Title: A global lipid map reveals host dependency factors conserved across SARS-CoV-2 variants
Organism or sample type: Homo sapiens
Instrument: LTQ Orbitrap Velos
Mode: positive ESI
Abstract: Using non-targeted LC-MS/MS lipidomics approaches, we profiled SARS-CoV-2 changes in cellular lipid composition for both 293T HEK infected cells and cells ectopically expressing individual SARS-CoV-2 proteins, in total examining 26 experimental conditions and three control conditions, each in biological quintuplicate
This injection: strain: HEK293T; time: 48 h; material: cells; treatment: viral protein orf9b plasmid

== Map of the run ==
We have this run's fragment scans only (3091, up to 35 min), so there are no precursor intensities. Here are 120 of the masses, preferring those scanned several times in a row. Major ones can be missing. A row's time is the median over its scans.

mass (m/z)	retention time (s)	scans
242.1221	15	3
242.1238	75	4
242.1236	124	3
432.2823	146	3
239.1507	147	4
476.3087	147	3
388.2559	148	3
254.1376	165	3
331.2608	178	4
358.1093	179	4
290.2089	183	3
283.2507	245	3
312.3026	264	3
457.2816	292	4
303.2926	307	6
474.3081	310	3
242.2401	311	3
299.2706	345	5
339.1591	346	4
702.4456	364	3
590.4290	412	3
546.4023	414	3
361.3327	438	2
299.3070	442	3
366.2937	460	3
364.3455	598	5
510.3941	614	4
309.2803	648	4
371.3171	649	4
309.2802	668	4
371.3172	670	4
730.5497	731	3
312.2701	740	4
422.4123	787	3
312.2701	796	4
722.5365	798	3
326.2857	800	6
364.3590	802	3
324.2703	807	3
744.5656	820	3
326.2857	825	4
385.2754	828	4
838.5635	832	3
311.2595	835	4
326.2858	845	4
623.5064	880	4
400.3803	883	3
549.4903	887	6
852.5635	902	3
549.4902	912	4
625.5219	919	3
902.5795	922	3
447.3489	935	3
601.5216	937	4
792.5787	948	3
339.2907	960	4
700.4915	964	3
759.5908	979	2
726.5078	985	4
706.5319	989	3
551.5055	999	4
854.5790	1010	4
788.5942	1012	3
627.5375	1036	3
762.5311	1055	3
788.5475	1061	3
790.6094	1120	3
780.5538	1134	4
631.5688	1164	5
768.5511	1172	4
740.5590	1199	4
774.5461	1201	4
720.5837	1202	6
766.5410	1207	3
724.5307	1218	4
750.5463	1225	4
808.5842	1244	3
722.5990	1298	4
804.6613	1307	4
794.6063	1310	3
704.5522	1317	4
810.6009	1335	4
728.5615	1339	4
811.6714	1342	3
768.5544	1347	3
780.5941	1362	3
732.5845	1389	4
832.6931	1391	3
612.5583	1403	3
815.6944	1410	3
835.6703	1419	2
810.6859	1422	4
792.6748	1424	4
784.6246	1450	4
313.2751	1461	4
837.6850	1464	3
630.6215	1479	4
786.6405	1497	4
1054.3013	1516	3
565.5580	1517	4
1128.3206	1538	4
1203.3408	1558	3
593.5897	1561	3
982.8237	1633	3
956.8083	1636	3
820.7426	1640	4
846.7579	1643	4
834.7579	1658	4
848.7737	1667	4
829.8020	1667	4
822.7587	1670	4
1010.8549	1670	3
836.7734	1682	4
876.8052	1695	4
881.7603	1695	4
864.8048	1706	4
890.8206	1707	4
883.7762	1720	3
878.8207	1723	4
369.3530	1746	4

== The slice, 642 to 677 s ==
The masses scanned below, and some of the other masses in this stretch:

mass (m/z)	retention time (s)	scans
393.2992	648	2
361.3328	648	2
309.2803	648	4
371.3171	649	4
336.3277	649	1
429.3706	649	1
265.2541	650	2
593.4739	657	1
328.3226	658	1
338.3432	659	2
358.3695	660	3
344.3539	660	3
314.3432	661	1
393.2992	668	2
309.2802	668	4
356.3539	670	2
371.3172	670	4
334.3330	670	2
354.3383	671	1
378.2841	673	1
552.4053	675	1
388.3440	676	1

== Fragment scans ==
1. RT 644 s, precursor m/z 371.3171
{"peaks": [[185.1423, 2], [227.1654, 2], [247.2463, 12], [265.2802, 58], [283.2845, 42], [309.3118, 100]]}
Tentative composition C22H43O4+. A better scan would help confirm this. Much of the strong signal is not assigned to this ion.

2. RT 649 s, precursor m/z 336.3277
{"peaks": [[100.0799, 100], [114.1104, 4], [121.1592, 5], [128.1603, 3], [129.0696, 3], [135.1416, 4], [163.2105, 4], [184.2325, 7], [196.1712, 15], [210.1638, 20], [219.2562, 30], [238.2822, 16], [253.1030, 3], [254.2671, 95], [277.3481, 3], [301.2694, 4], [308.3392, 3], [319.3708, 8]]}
Tentative composition C22H42NO+. A better scan would help confirm this. Much of the strong signal is not assigned to this ion.

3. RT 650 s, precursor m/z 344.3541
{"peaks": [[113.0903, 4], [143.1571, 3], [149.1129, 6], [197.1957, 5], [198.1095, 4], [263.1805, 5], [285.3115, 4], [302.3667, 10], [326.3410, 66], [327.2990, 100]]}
Tentative composition C21H46NO2+. A better scan would help confirm this. Much of the strong signal is not assigned to this ion.

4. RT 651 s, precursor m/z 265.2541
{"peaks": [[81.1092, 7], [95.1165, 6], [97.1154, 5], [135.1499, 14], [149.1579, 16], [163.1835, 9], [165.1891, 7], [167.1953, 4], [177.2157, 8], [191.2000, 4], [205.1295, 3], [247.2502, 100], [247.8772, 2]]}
Composition C18H33O+; not identified further. A better scan would help confirm this. Much of the strong signal is not assigned to this ion.

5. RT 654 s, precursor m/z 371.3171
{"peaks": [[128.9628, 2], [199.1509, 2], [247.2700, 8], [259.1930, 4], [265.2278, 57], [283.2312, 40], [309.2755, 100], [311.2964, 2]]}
Tentative composition C22H43O4+. A better scan would help confirm this. Much of the strong signal is not assigned to this ion.

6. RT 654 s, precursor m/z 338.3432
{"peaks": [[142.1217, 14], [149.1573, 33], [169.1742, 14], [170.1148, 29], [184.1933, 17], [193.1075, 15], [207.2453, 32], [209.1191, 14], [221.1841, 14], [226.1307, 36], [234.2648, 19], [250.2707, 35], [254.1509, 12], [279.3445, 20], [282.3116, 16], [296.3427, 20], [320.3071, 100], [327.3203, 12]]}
Tentative composition C22H44NO+. A better scan would help confirm this. Much of the strong signal is not assigned to this ion.

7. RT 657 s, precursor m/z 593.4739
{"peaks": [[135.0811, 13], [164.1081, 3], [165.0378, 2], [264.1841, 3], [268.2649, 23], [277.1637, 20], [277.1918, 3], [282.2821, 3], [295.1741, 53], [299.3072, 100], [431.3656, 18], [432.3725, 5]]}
Fragments with one fitting formula: 135.0811 C9H11O+. Tentative formulas, best first: C35H65N2O3S+, score 0.10. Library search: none.

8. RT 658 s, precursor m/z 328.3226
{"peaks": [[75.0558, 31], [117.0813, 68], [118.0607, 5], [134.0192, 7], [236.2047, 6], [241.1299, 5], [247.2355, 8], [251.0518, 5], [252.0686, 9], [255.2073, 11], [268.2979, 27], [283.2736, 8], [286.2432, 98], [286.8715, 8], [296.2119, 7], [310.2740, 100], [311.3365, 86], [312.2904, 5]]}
Tentative composition C20H42NO2+. Much of the strong signal is not assigned to this ion.

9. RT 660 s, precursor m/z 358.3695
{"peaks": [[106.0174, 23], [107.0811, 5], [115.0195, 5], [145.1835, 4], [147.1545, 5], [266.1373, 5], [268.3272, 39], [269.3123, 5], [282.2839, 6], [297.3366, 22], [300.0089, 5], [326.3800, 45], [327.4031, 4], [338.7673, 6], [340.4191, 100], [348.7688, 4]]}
Composition C22H48NO2+; not identified further.

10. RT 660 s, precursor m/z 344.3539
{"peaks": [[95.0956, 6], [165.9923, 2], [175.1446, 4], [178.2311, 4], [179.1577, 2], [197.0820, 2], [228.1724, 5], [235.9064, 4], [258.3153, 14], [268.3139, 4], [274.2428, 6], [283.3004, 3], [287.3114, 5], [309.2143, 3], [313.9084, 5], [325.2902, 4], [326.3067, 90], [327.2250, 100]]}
Tentative composition C21H46NO2+. Much of the strong signal is not assigned to this ion.

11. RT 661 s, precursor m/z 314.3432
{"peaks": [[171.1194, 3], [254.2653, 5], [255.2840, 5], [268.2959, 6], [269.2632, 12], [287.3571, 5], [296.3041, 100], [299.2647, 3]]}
Tentative composition C20H44NO+. A better scan would help confirm this. Much of the strong signal is not assigned to this ion.

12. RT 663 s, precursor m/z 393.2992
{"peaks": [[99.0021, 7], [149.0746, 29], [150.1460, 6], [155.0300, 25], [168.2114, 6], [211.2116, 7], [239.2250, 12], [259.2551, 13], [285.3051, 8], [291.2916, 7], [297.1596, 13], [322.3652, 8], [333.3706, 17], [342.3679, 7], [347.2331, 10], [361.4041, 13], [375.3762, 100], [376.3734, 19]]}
Composition C22H42NaO4+; not identified further. Another ion of the same compound would help confirm this. Much of the strong signal is not assigned to this ion.

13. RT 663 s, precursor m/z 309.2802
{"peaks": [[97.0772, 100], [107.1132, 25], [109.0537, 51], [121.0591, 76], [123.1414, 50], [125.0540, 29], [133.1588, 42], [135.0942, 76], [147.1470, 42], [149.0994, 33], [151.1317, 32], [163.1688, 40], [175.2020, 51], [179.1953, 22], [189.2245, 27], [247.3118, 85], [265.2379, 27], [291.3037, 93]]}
Tentative composition C20H37O2+. Much of the strong signal is not assigned to this ion.

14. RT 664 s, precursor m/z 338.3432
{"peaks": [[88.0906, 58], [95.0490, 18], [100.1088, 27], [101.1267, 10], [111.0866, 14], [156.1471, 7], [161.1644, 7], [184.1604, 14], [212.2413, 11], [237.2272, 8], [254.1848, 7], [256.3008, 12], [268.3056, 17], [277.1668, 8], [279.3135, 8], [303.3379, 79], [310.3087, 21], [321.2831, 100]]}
Tentative composition C22H44NO+. A better scan would help confirm this. Much of the strong signal is not assigned to this ion.

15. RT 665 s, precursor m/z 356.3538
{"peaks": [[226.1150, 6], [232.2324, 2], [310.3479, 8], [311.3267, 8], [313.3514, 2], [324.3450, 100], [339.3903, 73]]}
Tentative composition C22H46NO2+. Much of the strong signal is not assigned to this ion.

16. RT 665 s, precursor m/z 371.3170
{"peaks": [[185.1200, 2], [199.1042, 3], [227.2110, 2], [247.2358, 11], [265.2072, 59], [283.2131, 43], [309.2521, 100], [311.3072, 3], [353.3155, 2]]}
Tentative composition C22H43O4+. Much of the strong signal is not assigned to this ion.

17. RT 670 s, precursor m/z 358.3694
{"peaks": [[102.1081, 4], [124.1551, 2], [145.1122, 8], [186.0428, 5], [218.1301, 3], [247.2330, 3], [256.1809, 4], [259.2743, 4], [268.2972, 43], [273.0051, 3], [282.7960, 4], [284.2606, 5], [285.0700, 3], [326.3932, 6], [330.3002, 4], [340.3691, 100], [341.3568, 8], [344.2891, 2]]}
Tentative composition C22H48NO2+.

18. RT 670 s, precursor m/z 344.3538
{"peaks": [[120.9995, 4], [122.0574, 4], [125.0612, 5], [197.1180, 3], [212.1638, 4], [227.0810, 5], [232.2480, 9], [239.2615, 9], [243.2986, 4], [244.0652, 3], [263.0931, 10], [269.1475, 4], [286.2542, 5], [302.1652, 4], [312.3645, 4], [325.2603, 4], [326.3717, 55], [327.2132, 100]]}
Tentative composition C21H46NO2+. Much of the strong signal is not assigned to this ion.

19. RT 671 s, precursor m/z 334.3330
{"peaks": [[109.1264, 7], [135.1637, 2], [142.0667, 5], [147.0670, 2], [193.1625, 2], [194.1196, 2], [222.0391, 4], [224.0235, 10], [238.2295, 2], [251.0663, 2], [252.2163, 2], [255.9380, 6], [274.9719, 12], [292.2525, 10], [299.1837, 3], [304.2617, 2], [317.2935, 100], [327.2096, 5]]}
Tentative composition C19H44NO3+. Another ion of the same compound would help confirm this.

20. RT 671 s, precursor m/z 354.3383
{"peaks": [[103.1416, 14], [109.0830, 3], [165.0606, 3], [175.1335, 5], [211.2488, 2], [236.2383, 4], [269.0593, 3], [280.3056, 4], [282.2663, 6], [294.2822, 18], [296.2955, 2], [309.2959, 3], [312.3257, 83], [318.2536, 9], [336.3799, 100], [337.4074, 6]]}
Tentative composition C22H44NO2+. Much of the strong signal is not assigned to this ion.

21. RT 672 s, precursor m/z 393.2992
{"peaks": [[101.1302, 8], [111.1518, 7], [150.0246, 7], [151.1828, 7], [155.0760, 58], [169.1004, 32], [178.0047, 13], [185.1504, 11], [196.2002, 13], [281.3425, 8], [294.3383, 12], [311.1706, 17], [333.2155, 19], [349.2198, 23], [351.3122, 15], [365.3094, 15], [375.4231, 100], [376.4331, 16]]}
Composition C22H42NaO4+; not identified further. Another ion of the same compound would help confirm this. Much of the strong signal is not assigned to this ion.

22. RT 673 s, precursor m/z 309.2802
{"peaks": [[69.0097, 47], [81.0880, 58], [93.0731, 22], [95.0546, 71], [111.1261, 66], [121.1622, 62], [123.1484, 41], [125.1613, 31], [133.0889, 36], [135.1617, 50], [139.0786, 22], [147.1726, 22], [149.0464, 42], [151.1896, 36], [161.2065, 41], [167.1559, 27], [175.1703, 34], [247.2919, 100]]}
Tentative composition C20H37O2+. Much of the strong signal is not assigned to this ion.

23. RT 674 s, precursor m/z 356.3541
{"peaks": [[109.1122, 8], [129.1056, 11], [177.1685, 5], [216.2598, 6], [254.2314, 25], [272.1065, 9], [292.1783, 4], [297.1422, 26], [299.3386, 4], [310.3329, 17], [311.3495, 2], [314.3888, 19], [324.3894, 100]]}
Tentative composition C22H46NO2+. Much of the strong signal is not assigned to this ion.

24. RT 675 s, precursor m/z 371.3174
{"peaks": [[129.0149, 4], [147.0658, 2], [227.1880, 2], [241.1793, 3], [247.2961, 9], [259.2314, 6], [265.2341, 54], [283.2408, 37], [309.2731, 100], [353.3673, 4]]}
Composition C22H43O4+; not identified further. A better scan would help confirm this. Much of the strong signal is not assigned to this ion.

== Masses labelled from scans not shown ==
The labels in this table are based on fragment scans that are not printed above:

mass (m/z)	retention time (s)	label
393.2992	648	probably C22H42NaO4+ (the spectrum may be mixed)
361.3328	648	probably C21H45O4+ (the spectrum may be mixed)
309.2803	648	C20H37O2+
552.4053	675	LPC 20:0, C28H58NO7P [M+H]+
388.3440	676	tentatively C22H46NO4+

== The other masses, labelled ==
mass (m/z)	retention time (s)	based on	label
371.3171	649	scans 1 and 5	tentatively C22H43O4+ (the spectrum may be mixed)
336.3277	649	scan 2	tentatively C22H42NO+ (the spectrum may be mixed)
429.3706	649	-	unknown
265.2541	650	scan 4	probably C18H33O+ (the spectrum may be mixed)
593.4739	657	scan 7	unknown
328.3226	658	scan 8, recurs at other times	tentatively C20H42NO2+ (the spectrum may be mixed) (perhaps background, or a peak's tail)
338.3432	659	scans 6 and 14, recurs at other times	tentatively C22H44NO+ (the spectrum may be mixed) (perhaps background, or a peak's tail)
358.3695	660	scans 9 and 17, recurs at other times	probably C22H48NO2+ (perhaps background, or a peak's tail)
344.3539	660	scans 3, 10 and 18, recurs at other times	tentatively C21H46NO2+ (the spectrum may be mixed) (perhaps background, or a peak's tail)
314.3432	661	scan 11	tentatively C20H44NO+ (the spectrum may be mixed)
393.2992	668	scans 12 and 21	probably C22H42NaO4+ (the spectrum may be mixed)
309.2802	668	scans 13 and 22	tentatively C20H37O2+ (the spectrum may be mixed)
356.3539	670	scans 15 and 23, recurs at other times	tentatively C22H46NO2+ (the spectrum may be mixed) (perhaps background, or a peak's tail)
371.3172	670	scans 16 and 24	tentatively C22H43O4+ (the spectrum may be mixed)
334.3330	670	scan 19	tentatively C19H44NO3+
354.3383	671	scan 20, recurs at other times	tentatively C22H44NO2+ (the spectrum may be mixed) (perhaps background, or a peak's tail)
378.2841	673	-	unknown